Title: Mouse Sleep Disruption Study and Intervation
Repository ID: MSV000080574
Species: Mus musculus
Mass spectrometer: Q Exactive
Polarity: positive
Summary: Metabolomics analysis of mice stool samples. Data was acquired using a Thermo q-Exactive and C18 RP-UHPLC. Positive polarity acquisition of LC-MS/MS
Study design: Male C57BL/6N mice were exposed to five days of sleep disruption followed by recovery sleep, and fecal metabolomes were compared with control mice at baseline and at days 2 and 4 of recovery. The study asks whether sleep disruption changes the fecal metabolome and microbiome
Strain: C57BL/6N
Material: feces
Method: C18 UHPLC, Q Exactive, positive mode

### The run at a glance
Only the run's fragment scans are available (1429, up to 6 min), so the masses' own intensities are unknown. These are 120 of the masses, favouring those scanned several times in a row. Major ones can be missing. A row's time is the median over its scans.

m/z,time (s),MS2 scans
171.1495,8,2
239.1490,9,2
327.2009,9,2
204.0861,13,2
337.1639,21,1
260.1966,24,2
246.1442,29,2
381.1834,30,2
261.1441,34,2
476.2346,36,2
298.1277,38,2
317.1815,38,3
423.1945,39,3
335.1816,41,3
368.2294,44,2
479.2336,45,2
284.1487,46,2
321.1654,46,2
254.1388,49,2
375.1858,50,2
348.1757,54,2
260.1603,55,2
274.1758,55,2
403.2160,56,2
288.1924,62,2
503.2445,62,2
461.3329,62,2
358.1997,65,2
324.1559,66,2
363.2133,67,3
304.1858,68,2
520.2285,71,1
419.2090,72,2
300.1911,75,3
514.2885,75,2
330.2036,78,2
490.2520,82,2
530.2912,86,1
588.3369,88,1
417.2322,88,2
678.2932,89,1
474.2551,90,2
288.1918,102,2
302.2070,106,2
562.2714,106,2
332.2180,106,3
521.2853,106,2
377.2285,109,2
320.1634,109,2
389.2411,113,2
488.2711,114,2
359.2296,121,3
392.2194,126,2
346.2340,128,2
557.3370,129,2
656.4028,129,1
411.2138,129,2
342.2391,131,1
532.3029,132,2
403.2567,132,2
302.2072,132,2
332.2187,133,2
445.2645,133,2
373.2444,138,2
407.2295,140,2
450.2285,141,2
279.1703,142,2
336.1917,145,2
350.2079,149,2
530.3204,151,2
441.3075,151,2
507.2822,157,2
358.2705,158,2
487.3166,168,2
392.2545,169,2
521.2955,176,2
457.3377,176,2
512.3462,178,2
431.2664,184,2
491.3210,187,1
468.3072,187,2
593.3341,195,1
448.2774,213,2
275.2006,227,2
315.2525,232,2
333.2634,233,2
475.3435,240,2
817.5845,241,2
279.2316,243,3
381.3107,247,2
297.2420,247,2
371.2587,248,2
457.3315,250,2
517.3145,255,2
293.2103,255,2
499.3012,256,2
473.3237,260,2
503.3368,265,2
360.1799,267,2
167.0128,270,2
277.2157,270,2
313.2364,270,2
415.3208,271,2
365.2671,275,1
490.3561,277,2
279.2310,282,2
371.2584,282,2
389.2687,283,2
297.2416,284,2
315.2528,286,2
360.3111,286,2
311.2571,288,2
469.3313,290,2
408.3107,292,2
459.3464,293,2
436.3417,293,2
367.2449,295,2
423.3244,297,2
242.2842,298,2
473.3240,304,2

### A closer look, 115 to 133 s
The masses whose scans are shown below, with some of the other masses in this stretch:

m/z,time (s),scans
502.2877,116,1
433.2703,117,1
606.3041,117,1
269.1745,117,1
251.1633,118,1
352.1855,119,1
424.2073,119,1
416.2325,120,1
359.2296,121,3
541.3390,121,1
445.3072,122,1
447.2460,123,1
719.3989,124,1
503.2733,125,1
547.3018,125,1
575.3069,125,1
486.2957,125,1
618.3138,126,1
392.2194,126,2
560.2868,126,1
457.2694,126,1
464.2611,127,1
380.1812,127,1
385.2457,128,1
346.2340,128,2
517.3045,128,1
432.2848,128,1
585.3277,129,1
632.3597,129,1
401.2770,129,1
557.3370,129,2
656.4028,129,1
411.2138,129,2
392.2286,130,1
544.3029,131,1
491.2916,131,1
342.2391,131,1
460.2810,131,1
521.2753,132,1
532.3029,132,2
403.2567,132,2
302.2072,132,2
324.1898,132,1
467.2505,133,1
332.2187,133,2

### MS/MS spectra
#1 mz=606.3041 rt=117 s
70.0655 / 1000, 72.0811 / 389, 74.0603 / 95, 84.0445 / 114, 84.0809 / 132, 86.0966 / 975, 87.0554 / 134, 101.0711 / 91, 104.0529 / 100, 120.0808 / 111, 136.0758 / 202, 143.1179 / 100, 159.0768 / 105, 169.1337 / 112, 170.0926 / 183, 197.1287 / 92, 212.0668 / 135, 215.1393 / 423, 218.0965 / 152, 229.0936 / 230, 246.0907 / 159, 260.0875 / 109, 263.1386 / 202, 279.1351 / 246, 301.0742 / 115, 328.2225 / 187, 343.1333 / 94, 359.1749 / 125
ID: Small ions: 101.0711 C4H9N2O+, 87.0554 C3H7N2O+, 86.0966 C5H12N+, 84.0809 C5H10N+, 84.0445 C4H6NO+, 74.0603 C3H8NO+, 72.0811 C4H10N+, 70.0655 C4H8N+. No confident formula. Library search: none.

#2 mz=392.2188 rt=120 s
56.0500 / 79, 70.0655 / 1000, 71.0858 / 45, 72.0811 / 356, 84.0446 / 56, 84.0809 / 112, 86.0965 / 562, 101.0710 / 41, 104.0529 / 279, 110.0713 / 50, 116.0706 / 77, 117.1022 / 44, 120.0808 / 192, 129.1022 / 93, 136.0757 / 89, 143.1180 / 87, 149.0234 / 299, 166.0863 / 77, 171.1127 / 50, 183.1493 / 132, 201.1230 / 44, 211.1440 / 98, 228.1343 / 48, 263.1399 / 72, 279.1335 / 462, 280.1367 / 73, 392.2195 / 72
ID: C20H30N3O5+; most likely C20H29N3O5 as [M+H]+. No structure assigned. Estimated probability 0.94.
Ranked candidates for C20H29N3O5 [M+H]+: 0.06 Leu-Pro-Tyr, CC(C)CC(N)C(=O)N1CCCC1C(=O)NC(Cc1ccc(O)cc1)C(=O)O | 0.03 Ile-Pro-Tyr, CCC(C)C(N)C(=O)N1CCCC1C(=O)NC(Cc1ccc(O)cc1)C(=O)O | 0.03 Leu-Tyr-Pro, CC(C)CC(N)C(=O)NC(Cc1ccc(O)cc1)C(=O)N1CCCC1C(=O)O | 0.88 none of these
Fragment ions: m/z 392.2195 C20H30N3O5+ (precursor) | m/z 279.1335 C14H19N2O4+ (loss of C6H11NO) | m/z 263.1399 C14H19N2O3+ (loss of C6H11NO2) | m/z 228.1343 C10H18N3O3+ (loss of C10H12O2) | m/z 211.1440 C11H19N2O2+ (loss of C9H11NO3) | m/z 201.1230 C9H17N2O3+ (loss of C11H13NO2) | m/z 183.1493 C10H19N2O+ | m/z 171.1127 C8H15N2O2+ | m/z 166.0863 C9H12NO2+ | m/z 149.0234 C8H5O3+ | m/z 143.1180 C7H15N2O+ | m/z 136.0757 C8H10NO+ | m/z 117.1022 C5H13N2O+ | m/z 116.0706 C5H10NO2+ | m/z 110.0713 C5H8N3+ | m/z 101.0710 C4H9N2O+ | m/z 86.0965 C5H12N+ | m/z 84.0809 C5H10N+ | m/z 84.0446 C4H6NO+ | m/z 72.0811 C4H10N+ | m/z 71.0858 C5H11+ | m/z 70.0655 C4H8N+ | m/z 56.0500 C3H6N+

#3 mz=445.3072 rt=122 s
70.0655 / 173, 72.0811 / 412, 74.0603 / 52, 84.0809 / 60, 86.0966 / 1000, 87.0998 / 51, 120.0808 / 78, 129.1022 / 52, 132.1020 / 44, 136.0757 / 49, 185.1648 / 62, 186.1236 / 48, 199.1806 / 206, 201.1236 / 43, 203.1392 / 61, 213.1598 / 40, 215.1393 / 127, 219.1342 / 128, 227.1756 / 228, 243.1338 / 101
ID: Small ions: 86.0966 C5H12N+, 84.0809 C5H10N+, 74.0603 C3H8NO+, 72.0811 C4H10N+, 70.0655 C4H8N+. Ranked ion formulas (unconfirmed): C26H41N2O4+, score 0.29. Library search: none.

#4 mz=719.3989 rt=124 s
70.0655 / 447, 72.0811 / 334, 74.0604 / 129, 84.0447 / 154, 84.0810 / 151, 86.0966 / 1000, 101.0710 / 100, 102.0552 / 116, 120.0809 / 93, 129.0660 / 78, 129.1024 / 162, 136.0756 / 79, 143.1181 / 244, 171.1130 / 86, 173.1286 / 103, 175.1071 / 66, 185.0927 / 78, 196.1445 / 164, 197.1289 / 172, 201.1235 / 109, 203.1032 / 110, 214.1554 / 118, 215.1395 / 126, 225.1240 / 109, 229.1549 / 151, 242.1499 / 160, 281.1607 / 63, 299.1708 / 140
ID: Small ions: 129.0660 C5H9N2O2+, 102.0552 C4H8NO2+, 101.0710 C4H9N2O+, 86.0966 C5H12N+, 84.0810 C5H10N+, 84.0447 C4H6NO+, 74.0604 C3H8NO+, 72.0811 C4H10N+, 70.0655 C4H8N+. No confident formula. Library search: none.

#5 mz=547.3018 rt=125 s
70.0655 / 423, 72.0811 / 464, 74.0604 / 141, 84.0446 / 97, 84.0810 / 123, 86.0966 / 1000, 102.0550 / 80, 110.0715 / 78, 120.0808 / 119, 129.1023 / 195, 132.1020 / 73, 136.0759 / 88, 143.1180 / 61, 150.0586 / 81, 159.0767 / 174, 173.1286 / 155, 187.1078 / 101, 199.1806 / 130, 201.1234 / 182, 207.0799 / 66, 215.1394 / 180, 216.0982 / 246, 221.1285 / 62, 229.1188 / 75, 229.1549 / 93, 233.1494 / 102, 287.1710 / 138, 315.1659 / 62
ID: Small ions: 136.0759 C8H10NO+, 102.0550 C4H8NO2+, 86.0966 C5H12N+, 84.0810 C5H10N+, 84.0446 C4H6NO+, 74.0604 C3H8NO+, 72.0811 C4H10N+, 70.0655 C4H8N+. Ranked ion formulas (unconfirmed): C29H43N2O8+, score 0.37. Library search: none.

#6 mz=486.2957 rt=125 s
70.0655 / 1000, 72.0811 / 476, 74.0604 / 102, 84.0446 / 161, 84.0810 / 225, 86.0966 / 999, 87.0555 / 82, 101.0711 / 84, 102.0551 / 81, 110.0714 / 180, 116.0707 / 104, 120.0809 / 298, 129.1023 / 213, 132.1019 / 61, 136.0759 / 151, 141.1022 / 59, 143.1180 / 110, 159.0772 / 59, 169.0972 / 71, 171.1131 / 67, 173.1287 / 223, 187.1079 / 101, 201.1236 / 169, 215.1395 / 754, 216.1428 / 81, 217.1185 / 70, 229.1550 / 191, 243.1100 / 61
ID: C22H40N5O7+; most likely C22H39N5O7 as [M+H]+. No structure assigned. Estimated probability 0.94. Class: Polypeptides.
Fragment ions: m/z 243.1100 C9H15N4O4+ | m/z 229.1550 C11H21N2O3+ | m/z 217.1185 C9H17N2O4+ | m/z 215.1395 C10H19N2O3+ | m/z 201.1236 C9H17N2O3+ | m/z 187.1079 C8H15N2O3+ | m/z 173.1287 C8H17N2O2+ | m/z 171.1131 C8H15N2O2+ | m/z 169.0972 C8H13N2O2+ | m/z 159.0772 C6H11N2O3+ | m/z 143.1180 C7H15N2O+ | m/z 141.1022 C7H13N2O+ | m/z 136.0759 C8H10NO+ | m/z 132.1019 C6H14NO2+ | m/z 116.0707 C5H10NO2+ | m/z 110.0714 C5H8N3+ | m/z 102.0551 C4H8NO2+ | m/z 101.0711 C4H9N2O+ | m/z 87.0555 C3H7N2O+ | m/z 86.0966 C5H12N+ | m/z 84.0810 C5H10N+ | m/z 84.0446 C4H6NO+ | m/z 74.0604 C3H8NO+ | m/z 72.0811 C4H10N+ | m/z 70.0655 C4H8N+

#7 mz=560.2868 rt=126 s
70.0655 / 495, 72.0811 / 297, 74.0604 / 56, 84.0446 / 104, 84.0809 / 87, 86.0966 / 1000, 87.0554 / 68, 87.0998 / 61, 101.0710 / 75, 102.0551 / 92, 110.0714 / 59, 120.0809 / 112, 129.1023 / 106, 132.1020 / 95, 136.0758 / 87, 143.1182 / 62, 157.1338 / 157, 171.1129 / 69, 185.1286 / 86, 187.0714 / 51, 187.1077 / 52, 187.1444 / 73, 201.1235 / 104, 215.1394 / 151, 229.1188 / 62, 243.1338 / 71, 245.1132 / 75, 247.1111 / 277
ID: Small ions: 157.1338 C8H17N2O+, 143.1182 C7H15N2O+, 102.0551 C4H8NO2+, 101.0710 C4H9N2O+, 87.0554 C3H7N2O+, 86.0966 C5H12N+, 84.0809 C5H10N+, 84.0446 C4H6NO+, 74.0604 C3H8NO+, 72.0811 C4H10N+, 70.0655 C4H8N+. No confident formula. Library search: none.

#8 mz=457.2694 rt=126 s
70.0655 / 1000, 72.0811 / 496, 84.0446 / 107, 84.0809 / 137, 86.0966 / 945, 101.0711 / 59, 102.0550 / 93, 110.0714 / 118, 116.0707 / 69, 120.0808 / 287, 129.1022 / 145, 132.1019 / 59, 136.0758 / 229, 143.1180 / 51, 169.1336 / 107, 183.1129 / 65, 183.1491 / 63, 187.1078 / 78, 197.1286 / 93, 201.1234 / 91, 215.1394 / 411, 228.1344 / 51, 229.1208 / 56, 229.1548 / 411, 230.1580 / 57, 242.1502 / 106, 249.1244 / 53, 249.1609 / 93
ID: Small ions: 116.0707 C5H10NO2+, 102.0550 C4H8NO2+, 101.0711 C4H9N2O+, 86.0966 C5H12N+, 84.0809 C5H10N+, 84.0446 C4H6NO+, 72.0811 C4H10N+, 70.0655 C4H8N+. Ranked ion formulas (unconfirmed): C26H37N2O5+, score 0.38. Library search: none.

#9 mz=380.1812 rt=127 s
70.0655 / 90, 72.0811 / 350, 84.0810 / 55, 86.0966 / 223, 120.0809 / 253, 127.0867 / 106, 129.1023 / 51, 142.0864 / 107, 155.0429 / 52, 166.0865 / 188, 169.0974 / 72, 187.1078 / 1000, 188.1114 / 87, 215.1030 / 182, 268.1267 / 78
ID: Tentatively Asp-Val-Phe, CC(C)C(NC(=O)C(N)CC(=O)O)C(=O)NC(Cc1ccccc1)C(=O)O or a related isomer (C18H25N3O6, [M+H]+). Estimated probability 0.67. Class: Polypeptides.
Fragment ions: m/z 215.1030 C9H15N2O4+ (loss of C9H11NO2) | m/z 187.1078 C8H15N2O3+ (loss of C10H11NO3) | m/z 169.0974 C8H13N2O2+ | m/z 166.0865 C9H12NO2+ | m/z 142.0864 C7H12NO2+ | m/z 127.0867 C6H11N2O+ | m/z 86.0966 C5H12N+ | m/z 84.0810 C5H10N+ | m/z 72.0811 C4H10N+ | m/z 70.0655 C4H8N+

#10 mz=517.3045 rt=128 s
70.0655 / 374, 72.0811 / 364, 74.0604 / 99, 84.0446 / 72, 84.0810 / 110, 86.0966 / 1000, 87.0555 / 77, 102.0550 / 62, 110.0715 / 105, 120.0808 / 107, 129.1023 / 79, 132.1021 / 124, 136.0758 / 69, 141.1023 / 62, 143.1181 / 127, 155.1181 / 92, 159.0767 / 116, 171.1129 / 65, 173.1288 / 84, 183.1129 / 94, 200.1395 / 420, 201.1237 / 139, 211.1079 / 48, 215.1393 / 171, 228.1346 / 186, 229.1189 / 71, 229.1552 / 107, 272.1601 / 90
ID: C23H42N5O8+; most likely C23H41N5O8 as [M+H]+. No structure assigned. What was isolated is the M+1 isotope of that ion. Estimated probability 0.73.

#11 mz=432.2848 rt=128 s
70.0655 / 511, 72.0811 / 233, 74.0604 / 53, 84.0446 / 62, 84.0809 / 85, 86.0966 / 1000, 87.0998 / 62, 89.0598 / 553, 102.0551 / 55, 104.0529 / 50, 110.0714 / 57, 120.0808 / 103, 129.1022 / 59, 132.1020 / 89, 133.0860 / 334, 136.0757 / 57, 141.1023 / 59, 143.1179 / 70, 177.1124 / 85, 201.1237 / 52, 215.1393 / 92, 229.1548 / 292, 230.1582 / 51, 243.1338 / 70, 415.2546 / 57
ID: Small ions: 102.0551 C4H8NO2+, 89.0598 C4H9O2+, 86.0966 C5H12N+, 84.0809 C5H10N+, 84.0446 C4H6NO+, 74.0604 C3H8NO+, 72.0811 C4H10N+, 70.0655 C4H8N+. No confident formula. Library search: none.

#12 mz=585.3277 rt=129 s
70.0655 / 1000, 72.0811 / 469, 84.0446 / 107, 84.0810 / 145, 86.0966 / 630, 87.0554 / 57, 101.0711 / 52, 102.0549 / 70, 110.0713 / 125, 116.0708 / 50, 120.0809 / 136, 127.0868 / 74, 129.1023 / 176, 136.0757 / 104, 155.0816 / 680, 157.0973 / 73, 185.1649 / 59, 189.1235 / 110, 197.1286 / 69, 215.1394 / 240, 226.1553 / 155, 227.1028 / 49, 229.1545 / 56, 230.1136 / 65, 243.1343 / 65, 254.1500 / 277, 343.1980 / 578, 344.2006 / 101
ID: C26H45N6O9+; most likely C26H44N6O9 as [M+H]+. No structure assigned. This scan alone may not settle the call. Estimated probability 0.76.
Ranked candidates for C26H44N6O9 [M+H]+: 0.10 CC(C)CC(NC(=O)C1CCCN1C(=O)C(N)CCC(N)=O)C(=O)NC(CCC(=O)O)C(=O)NC(C(=O)O)C(C)C (in silico) | 0.90 none of these
Fragment ions: m/z 254.1500 C12H20N3O3+ | m/z 230.1136 C9H16N3O4+ | m/z 229.1545 C11H21N2O3+ | m/z 226.1553 C11H20N3O2+ | m/z 215.1394 C10H19N2O3+ | m/z 197.1286 C10H17N2O2+ | m/z 189.1235 C8H17N2O3+ | m/z 185.1649 C10H21N2O+ | m/z 157.0973 C7H13N2O2+ | m/z 155.0816 C7H11N2O2+ | m/z 136.0757 C8H10NO+ | m/z 127.0868 C6H11N2O+ | m/z 116.0708 C5H10NO2+ | m/z 110.0713 C5H8N3+ | m/z 102.0549 C4H8NO2+ | m/z 101.0711 C4H9N2O+ | m/z 87.0554 C3H7N2O+ | m/z 86.0966 C5H12N+ | m/z 84.0810 C5H10N+ | m/z 84.0446 C4H6NO+ | m/z 72.0811 C4H10N+ | m/z 70.0655 C4H8N+

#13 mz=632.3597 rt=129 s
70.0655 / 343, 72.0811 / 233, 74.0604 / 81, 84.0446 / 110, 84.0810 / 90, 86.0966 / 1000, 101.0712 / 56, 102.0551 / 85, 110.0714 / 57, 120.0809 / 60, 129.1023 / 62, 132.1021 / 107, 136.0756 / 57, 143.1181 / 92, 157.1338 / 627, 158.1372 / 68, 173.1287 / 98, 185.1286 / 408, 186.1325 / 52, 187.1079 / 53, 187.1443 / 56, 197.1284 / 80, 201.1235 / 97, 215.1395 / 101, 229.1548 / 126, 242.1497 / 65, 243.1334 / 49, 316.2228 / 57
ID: Small ions: 157.1338 C8H17N2O+, 102.0551 C4H8NO2+, 101.0712 C4H9N2O+, 86.0966 C5H12N+, 84.0810 C5H10N+, 84.0446 C4H6NO+, 74.0604 C3H8NO+, 72.0811 C4H10N+, 70.0655 C4H8N+. No confident formula. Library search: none.

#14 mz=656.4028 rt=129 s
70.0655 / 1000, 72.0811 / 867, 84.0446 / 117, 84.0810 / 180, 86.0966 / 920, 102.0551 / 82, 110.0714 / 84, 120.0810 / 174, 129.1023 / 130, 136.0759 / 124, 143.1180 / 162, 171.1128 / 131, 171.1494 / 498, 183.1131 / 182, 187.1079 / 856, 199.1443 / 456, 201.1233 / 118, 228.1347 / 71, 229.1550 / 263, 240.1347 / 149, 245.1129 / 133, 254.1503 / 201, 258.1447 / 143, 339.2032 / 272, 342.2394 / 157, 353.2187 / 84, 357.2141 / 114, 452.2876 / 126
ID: Small ions: 102.0551 C4H8NO2+, 86.0966 C5H12N+, 84.0810 C5H10N+, 84.0446 C4H6NO+, 72.0811 C4H10N+, 70.0655 C4H8N+. No confident formula. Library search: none.

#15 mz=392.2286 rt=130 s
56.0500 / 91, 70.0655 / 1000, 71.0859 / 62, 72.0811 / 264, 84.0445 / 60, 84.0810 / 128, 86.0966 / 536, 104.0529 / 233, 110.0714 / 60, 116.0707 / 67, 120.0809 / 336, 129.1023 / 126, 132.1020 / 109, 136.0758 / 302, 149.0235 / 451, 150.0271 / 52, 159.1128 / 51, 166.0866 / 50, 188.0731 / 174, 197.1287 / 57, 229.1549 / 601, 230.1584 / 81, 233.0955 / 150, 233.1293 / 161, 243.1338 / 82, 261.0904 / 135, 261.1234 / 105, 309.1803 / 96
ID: Small ions: 116.0707 C5H10NO2+, 86.0966 C5H12N+, 84.0810 C5H10N+, 84.0445 C4H6NO+, 72.0811 C4H10N+, 71.0859 C5H11+, 70.0655 C4H8N+, 56.0500 C3H6N+. No confident formula. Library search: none.

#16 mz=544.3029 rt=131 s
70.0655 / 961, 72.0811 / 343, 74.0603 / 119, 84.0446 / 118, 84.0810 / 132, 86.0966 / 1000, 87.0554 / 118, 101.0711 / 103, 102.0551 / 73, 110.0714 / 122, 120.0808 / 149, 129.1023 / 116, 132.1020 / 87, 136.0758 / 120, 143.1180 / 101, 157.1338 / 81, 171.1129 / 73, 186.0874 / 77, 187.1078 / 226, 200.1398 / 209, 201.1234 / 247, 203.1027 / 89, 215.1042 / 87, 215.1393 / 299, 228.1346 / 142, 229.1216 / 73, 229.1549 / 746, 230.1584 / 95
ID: Small ions: 157.1338 C8H17N2O+, 102.0551 C4H8NO2+, 101.0711 C4H9N2O+, 87.0554 C3H7N2O+, 86.0966 C5H12N+, 84.0810 C5H10N+, 84.0446 C4H6NO+, 74.0603 C3H8NO+, 72.0811 C4H10N+, 70.0655 C4H8N+. Ranked ion formulas (unconfirmed): C29H42N3O7+, score 0.09. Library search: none.

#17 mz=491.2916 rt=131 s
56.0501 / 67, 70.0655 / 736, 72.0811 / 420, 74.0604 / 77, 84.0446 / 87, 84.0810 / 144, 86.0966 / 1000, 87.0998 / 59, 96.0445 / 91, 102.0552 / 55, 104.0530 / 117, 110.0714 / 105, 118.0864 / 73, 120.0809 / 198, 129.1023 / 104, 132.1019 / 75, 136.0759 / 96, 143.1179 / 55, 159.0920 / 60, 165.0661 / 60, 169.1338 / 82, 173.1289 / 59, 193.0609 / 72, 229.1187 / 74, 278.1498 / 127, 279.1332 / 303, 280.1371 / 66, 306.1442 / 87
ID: Small ions: 159.0920 C10H11N2+, 118.0864 C5H12NO2+, 102.0552 C4H8NO2+, 86.0966 C5H12N+, 84.0810 C5H10N+, 84.0446 C4H6NO+, 74.0604 C3H8NO+, 72.0811 C4H10N+, 70.0655 C4H8N+, 56.0501 C3H6N+. No confident formula. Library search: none.

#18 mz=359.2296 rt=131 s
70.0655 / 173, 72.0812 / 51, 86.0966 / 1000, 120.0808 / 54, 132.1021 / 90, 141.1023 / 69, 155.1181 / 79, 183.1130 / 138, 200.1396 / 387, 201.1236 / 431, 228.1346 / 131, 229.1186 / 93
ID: Tentatively Asn-Leu-Ile, CCC(C)C(NC(=O)C(CC(C)C)NC(=O)C(N)CC(N)=O)C(=O)O or a related isomer (C16H30N4O5, [M+H]+). Estimated probability 0.52. Class: Polypeptides.
Fragment ions: m/z 229.1186 C10H17N2O4+ (loss of C6H14N2O) | m/z 228.1346 C10H18N3O3+ (loss of C6H13NO2) | m/z 201.1236 C9H17N2O3+ (loss of C7H14N2O2) | m/z 200.1396 C9H18N3O2+ (loss of C7H13NO3) | m/z 183.1130 C9H15N2O2+ (loss of C7H16N2O3) | m/z 155.1181 C8H15N2O+ | m/z 141.1023 C7H13N2O+ | m/z 132.1021 C6H14NO2+ | m/z 86.0966 C5H12N+ | m/z 72.0812 C4H10N+ | m/z 70.0655 C4H8N+

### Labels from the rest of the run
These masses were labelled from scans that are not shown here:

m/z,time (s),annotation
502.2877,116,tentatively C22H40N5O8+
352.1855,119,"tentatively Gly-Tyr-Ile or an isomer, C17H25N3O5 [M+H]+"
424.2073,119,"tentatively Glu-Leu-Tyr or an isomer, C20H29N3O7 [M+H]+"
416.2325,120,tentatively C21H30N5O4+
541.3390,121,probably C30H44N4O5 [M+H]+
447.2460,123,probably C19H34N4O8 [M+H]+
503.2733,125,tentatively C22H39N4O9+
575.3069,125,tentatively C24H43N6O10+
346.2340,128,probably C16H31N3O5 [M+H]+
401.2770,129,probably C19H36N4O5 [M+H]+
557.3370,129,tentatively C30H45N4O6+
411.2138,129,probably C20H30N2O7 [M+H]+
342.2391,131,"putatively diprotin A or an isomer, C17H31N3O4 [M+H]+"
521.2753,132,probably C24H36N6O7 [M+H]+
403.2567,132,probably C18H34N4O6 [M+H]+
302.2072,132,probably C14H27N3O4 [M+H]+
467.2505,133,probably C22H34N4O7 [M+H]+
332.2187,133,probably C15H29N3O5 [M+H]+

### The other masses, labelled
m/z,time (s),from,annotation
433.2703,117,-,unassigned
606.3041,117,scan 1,unassigned
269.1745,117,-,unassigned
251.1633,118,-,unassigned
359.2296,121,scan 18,"tentatively Asn-Leu-Ile or an isomer, C16H30N4O5 [M+H]+"
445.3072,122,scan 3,unassigned
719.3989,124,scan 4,unassigned
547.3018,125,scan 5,unassigned
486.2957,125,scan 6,probably C22H39N5O7 [M+H]+
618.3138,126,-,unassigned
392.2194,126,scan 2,probably C20H29N3O5 [M+H]+
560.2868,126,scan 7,unassigned
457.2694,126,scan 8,unassigned
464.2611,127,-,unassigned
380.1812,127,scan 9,"tentatively Asp-Val-Phe or an isomer, C18H25N3O6 [M+H]+"
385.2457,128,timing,probably [M+H-H2O]+ of the molecule that gives 403.2567 (C18H34N4O6)
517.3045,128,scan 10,perhaps an isotope peak of C23H42N5O8+
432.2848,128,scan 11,unassigned
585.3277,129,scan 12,probably C26H44N6O9 [M+H]+
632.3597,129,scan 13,unassigned
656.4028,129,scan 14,unassigned
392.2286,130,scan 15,unassigned
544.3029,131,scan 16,unassigned
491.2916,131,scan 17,unassigned
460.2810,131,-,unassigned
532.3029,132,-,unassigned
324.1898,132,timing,probably [M+Na]+ of the molecule that gives 302.2072 (C14H27N3O4)

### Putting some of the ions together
- At 132 s, 2 masses probably come from one molecule, C18H34N4O6: 403.2567 [M+H]+ and 385.2457 [M+H-H2O]+.
- At 132 s, 2 masses probably come from one molecule, C14H27N3O4: 302.2072 [M+H]+ and 324.1898 [M+Na]+.